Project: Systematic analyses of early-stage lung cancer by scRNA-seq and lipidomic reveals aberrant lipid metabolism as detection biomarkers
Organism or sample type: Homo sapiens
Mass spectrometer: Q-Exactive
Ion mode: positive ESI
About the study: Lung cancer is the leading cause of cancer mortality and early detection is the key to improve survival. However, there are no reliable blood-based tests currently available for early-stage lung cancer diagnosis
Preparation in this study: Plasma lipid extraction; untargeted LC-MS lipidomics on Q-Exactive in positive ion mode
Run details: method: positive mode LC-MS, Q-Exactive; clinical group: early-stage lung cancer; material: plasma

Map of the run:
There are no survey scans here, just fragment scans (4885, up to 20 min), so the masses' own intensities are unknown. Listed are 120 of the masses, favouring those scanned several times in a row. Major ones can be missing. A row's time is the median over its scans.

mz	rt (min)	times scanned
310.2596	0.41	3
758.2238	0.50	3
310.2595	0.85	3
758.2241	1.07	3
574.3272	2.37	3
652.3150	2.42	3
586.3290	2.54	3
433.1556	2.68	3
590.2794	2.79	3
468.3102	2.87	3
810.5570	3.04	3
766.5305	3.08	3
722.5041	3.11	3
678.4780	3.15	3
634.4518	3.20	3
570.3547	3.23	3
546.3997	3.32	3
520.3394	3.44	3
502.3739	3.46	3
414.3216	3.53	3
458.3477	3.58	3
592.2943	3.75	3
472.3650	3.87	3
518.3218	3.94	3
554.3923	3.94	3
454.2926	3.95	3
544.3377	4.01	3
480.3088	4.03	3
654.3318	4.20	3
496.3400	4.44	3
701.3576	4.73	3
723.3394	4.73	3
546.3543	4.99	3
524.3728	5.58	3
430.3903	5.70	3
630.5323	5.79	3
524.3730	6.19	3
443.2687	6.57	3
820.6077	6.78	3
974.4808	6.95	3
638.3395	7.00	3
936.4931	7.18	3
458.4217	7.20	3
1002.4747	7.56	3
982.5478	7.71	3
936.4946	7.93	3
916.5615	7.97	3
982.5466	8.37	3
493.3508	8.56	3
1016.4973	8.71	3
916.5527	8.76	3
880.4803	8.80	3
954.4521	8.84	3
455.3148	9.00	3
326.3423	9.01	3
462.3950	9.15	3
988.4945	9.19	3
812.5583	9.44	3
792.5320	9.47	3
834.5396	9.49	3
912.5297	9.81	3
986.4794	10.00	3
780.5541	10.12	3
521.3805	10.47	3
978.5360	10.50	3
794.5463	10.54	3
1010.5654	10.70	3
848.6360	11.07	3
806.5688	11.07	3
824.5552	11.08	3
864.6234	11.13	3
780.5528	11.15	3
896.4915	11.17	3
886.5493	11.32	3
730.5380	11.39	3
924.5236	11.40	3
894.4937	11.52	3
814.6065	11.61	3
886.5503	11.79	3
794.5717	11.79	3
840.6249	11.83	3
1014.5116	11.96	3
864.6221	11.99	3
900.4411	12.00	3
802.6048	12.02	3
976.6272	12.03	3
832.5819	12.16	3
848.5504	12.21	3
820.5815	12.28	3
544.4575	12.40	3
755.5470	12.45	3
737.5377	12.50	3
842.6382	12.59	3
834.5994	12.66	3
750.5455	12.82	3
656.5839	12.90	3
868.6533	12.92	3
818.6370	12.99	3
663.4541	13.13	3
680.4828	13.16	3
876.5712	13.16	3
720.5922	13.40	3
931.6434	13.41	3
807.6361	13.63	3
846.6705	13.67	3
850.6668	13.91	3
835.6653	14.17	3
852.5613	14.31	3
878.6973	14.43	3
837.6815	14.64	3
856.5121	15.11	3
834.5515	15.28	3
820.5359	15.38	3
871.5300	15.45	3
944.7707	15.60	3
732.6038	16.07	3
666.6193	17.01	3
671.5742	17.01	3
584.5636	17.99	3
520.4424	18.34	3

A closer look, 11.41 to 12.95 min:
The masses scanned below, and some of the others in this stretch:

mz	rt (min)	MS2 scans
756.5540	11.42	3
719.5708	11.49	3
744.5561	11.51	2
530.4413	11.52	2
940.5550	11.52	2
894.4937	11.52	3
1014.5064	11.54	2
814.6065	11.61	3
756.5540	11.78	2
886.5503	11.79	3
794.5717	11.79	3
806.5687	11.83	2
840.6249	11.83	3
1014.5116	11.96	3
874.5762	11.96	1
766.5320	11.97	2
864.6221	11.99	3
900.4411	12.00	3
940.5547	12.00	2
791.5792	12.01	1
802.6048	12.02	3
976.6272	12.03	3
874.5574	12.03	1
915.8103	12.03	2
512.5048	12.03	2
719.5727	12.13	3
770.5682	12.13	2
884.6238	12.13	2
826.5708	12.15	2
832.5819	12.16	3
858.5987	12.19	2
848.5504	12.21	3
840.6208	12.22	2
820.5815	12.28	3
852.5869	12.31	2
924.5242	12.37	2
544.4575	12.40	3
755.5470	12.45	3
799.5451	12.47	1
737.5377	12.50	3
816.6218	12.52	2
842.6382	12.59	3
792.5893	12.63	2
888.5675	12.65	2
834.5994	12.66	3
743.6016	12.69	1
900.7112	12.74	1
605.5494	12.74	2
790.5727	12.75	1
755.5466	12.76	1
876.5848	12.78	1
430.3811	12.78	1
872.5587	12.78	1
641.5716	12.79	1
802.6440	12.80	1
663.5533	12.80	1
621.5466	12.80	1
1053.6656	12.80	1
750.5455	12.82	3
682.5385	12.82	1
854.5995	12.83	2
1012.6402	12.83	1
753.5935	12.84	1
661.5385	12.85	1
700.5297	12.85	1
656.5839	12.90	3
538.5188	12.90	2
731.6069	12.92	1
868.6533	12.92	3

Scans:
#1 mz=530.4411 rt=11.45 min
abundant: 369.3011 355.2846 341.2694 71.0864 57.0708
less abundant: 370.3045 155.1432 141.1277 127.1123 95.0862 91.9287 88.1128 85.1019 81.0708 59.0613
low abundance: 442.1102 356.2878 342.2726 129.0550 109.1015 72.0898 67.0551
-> The ion is C30H60NO6+. Class: Glycerolipids.
Assigned peaks:
369.3011: C22H41O4+ (C8H19NO2 lost)
355.2846: C21H39O4+ (C9H21NO2 lost)
341.2694: C20H37O4+ (C10H23NO2 lost)
155.1432: C10H19O+
141.1277: C9H17O+
129.0550: C6H9O3+
127.1123: C8H15O+
109.1015: C8H13+
95.0862: C7H11+
85.1019: C6H13+
81.0708: C6H9+
71.0864: C5H11+
67.0551: C5H7+
57.0708: C4H9+

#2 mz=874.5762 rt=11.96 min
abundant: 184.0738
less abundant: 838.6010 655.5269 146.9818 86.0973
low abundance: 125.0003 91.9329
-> Losses from the precursor: HCl to 838.6010. Small ions: 86.0973 C5H12N+.

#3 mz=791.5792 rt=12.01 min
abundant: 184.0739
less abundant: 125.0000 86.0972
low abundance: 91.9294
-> Tentatively the lipid PC O-38:7 (C46H80NO7P, [M+H]+). What was isolated is the M+1 isotope of that ion.

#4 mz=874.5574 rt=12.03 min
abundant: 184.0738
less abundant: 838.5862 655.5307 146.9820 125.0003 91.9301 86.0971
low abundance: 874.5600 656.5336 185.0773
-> The ion is C47H82NNaO10P+. Class: Glycerophospholipids. Another ion of the same compound would help confirm this.
Assigned peaks:
874.5600: C47H82NNaO10P+ (precursor)
146.9820: C2H5NaO4P+
86.0971: C5H12N+

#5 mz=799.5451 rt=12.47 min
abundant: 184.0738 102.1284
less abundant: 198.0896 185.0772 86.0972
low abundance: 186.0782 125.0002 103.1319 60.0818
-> Small ions: 102.1284 C6H16N+, 86.0972 C5H12N+, 60.0818 C3H10N+.

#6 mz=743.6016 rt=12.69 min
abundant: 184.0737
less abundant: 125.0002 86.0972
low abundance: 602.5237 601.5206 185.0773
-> [M+H]+ of SM 37:2;O2, C42H83N2O6P.
Assigned peaks:
184.0737: C5H15NO4P+
125.0002: C2H6O4P+
86.0972: C5H12N+

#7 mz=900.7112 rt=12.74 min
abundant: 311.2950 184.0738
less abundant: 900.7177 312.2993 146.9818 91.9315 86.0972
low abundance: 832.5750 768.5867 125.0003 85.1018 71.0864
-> Small ions: 86.0972 C5H12N+, 85.1018 C6H13+, 71.0864 C5H11+.

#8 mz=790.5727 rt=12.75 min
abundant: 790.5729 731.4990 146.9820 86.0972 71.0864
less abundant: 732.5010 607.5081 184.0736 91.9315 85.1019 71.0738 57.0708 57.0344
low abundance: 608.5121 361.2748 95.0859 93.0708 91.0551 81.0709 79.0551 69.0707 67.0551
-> Tentatively the lipid PC O-36:4 (C44H82NO7P, [M+Na]+).
Assigned peaks:
790.5729: C44H82NNaO7P+ (precursor)
731.4990: C41H73NaO7P+ (C3H9N lost)
146.9820: C2H5NaO4P+
95.0859: C7H11+
93.0708: C7H9+
91.0551: C7H7+
86.0972: C5H12N+
85.1019: C6H13+
81.0709: C6H9+
79.0551: C6H7+
71.0864: C5H11+
69.0707: C5H9+
67.0551: C5H7+
57.0708: C4H9+
57.0344: C3H5O+

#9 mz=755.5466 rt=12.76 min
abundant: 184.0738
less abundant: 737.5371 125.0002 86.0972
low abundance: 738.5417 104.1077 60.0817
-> Losses from the precursor: H2O to 737.5371. Small ions: 104.1077 C5H14NO+, 86.0972 C5H12N+.

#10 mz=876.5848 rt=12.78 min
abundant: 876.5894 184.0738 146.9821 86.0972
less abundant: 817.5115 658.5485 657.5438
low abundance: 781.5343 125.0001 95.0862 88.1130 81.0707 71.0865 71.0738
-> Losses from the precursor: C3H9N to 817.5115. Small ions: 95.0862 C7H11+, 88.1130 C5H14N+, 86.0972 C5H12N+, 81.0707 C6H9+, 71.0865 C5H11+.

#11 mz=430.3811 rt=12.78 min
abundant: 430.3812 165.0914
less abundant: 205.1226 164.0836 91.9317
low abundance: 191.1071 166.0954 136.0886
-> Ranked ion formulas (unconfirmed): C27H48N3O+, score 0.17. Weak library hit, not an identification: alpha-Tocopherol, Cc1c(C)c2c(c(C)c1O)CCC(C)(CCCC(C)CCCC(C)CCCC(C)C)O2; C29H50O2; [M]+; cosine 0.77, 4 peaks.

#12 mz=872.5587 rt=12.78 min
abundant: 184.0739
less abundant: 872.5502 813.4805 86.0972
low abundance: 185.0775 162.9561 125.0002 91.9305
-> Likely the lipid PC 40:6 (C48H84NO8P, [M+K]+). Another ion of the same compound would help confirm this.
Assigned peaks:
162.9561: C2H5KO4P+
86.0972: C5H12N+

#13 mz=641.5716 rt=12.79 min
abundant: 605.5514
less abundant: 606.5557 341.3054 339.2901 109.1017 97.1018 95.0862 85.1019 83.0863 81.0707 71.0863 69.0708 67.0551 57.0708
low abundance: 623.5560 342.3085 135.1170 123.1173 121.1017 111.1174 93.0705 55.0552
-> Best ion formula, uncertain: C39H77O6+.
Assigned peaks:
605.5514: C39H73O4+ (2 H2O lost)
341.3054: C21H41O3+
339.2901: C21H39O3+
135.1170: C10H15+
123.1173: C9H15+
121.1017: C9H13+
111.1174: C8H15+
109.1017: C8H13+
97.1018: C7H13+
95.0862: C7H11+
93.0705: C7H9+
85.1019: C6H13+
83.0863: C6H11+
81.0707: C6H9+
71.0863: C5H11+
69.0708: C5H9+
67.0551: C5H7+
57.0708: C4H9+
55.0552: C4H7+

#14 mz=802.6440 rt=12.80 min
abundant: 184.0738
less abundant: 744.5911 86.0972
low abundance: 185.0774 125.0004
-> Tentatively the lipid SM 39:3;O3 (C44H85N2O7P, [M+NH4]+).
Assigned peaks:
744.5911: C42H83NO7P+ (C2H6N2 lost)
125.0004: C2H6O4P+
86.0972: C5H12N+

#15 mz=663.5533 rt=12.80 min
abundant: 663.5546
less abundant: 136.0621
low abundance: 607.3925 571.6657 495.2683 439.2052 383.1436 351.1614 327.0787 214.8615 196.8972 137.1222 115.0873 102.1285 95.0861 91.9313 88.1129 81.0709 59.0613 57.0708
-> Small ions: 115.0873 C5H11N2O+, 102.1285 C6H16N+, 95.0861 C7H11+, 88.1129 C5H14N+, 81.0709 C6H9+, 59.0613 C2H7N2+, 57.0708 C4H9+.

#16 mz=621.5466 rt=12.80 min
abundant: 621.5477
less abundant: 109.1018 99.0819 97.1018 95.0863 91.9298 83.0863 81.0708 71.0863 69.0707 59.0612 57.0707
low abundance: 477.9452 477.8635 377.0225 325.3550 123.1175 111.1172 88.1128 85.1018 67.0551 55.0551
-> Best ion formula, uncertain: C39H73O5+.
Assigned peaks:
621.5477: C39H73O5+ (precursor)
123.1175: C9H15+
111.1172: C8H15+
109.1018: C8H13+
99.0819: C6H11O+
97.1018: C7H13+
95.0863: C7H11+
85.1018: C6H13+
83.0863: C6H11+
81.0708: C6H9+
71.0863: C5H11+
69.0707: C5H9+
67.0551: C5H7+
57.0707: C4H9+
55.0551: C4H7+

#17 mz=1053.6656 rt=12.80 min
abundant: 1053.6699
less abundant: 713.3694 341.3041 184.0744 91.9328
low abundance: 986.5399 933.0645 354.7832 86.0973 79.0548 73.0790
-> Small ions: 86.0973 C5H12N+, 79.0548 C6H7+.

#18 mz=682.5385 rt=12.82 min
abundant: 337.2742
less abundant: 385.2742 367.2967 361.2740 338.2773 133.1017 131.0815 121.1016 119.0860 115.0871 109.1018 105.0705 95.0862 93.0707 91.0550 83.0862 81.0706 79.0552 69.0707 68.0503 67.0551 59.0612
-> The ion is C43H72NO5+. Class: Glycerolipids.
Assigned peaks:
385.2742: C25H37O3+
361.2740: C23H37O3+
337.2742: C21H37O3+
133.1017: C10H13+
121.1016: C9H13+
119.0860: C9H11+
109.1018: C8H13+
105.0705: C8H9+
95.0862: C7H11+
93.0707: C7H9+
91.0550: C7H7+
83.0862: C6H11+
81.0706: C6H9+
79.0552: C6H7+
69.0707: C5H9+
67.0551: C5H7+

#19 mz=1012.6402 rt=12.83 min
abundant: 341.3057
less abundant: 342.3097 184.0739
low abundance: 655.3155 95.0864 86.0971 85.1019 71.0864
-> Small ions: 95.0864 C7H11+, 86.0971 C5H12N+, 85.1019 C6H13+, 71.0864 C5H11+.

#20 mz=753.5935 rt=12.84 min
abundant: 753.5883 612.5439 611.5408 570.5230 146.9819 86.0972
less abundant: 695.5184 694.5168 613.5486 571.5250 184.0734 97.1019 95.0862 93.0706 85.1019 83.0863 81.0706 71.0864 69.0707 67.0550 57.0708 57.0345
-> Ion C41H83N2NaO6P+, likely [M+Na]+ of C41H83N2O6P; structure open.
Assigned peaks:
753.5883: C41H83N2NaO6P+ (precursor)
694.5168: C38H74NNaO6P+ (C3H9N lost)
612.5439: C35H76NNaO3P+ (C6H7NO3 lost)
97.1019: C7H13+
95.0862: C7H11+
93.0706: C7H9+
86.0972: C5H12N+
85.1019: C6H13+
83.0863: C6H11+
81.0706: C6H9+
71.0864: C5H11+
69.0707: C5H9+
67.0550: C5H7+
57.0708: C4H9+
57.0345: C3H5O+

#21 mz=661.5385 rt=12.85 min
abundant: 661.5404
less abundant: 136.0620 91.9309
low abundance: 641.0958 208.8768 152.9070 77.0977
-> Best ion formula, uncertain: C39H74NaO6+. This scan alone may not settle the call.

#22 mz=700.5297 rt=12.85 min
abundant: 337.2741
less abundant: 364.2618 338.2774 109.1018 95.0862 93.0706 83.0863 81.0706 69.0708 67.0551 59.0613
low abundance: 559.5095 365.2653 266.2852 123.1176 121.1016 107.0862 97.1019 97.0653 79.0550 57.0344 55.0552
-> Ion C39H75NO7P+, likely [M+H]+ of C39H74NO7P; structure open. Class: Glycerophospholipids.
Assigned peaks:
559.5095: C37H67O3+ (C2H8NO4P lost)
364.2618: C18H39NO4P+
337.2741: C21H37O3+
266.2852: C18H36N+
123.1176: C9H15+
121.1016: C9H13+
109.1018: C8H13+
107.0862: C8H11+
97.1019: C7H13+
97.0653: C6H9O+
95.0862: C7H11+
93.0706: C7H9+
83.0863: C6H11+
81.0706: C6H9+
79.0550: C6H7+
69.0708: C5H9+
67.0551: C5H7+
57.0344: C3H5O+
55.0552: C4H7+

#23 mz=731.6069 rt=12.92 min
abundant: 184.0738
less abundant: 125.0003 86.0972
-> Appears at about the same time as scan 20, and the two masses fit one molecule, C41H83N2O6P, as [M+Na]+ there and [M+H]+ here. SM 36:1;O2, C41H83N2O6P, [M+H]+; sphingomyelin by its class-specific fragments. Sum composition; the individual chains are not resolved.
Assigned peaks:
184.0738: C5H15NO4P+
125.0003: C2H6O4P+
86.0972: C5H12N+

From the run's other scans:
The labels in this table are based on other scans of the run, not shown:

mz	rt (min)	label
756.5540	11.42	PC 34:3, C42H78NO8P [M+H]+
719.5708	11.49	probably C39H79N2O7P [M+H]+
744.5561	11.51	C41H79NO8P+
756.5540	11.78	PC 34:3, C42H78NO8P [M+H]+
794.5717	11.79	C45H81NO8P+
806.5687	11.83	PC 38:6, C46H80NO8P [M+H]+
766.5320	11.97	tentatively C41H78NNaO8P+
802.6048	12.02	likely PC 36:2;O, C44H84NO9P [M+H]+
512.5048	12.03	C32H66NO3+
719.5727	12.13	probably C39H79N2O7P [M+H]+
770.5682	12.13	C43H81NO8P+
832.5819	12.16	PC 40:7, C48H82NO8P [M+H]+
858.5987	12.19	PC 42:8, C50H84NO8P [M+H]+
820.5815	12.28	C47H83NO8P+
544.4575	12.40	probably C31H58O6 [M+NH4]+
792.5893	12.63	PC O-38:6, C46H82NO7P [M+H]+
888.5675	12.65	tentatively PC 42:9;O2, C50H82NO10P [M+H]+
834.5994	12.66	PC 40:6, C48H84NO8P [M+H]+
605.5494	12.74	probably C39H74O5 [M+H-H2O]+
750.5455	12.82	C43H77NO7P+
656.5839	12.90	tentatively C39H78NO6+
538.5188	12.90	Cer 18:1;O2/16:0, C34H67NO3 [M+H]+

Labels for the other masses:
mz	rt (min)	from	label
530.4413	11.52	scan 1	C30H60NO6+
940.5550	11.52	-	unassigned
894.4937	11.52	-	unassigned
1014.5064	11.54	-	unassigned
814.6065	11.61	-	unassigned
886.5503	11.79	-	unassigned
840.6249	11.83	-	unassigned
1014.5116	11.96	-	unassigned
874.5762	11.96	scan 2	unassigned
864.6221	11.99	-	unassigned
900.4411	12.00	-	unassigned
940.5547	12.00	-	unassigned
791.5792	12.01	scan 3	perhaps an isotope peak of C46H81NO7P+
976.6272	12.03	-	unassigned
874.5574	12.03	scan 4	probably C47H82NNaO10P+
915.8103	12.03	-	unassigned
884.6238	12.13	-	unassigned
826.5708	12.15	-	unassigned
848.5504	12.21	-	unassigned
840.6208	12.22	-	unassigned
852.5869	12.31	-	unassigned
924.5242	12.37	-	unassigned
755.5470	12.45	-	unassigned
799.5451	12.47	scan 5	unassigned
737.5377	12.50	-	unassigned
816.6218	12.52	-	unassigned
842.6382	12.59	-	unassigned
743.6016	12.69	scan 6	SM 37:2;O2, C42H83N2O6P [M+H]+
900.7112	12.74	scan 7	unassigned
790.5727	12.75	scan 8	tentatively PC O-36:4, C44H82NO7P [M+Na]+
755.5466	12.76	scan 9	unassigned
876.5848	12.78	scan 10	unassigned
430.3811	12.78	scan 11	unassigned
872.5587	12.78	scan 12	likely PC 40:6, C48H84NO8P [M+K]+
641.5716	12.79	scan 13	tentatively C39H77O6+
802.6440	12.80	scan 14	tentatively SM 39:3;O3, C44H85N2O7P [M+NH4]+
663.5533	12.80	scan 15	unassigned
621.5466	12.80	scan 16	tentatively C39H73O5+
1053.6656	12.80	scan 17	unassigned
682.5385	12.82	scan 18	C43H72NO5+
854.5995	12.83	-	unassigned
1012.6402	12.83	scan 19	unassigned
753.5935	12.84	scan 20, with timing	probably [M+Na]+ of the molecule that gives 731.6069 (SM 36:1;O2)
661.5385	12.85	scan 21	tentatively C39H74NaO6+
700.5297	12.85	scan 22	probably C39H74NO7P [M+H]+
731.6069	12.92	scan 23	SM 36:1;O2, C41H83N2O6P [M+H]+
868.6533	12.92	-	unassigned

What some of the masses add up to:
- At 12.92 min, 2 masses probably come from one molecule, SM 36:1;O2 (C41H83N2O6P): 731.6069 [M+H]+ and 753.5935 [M+Na]+.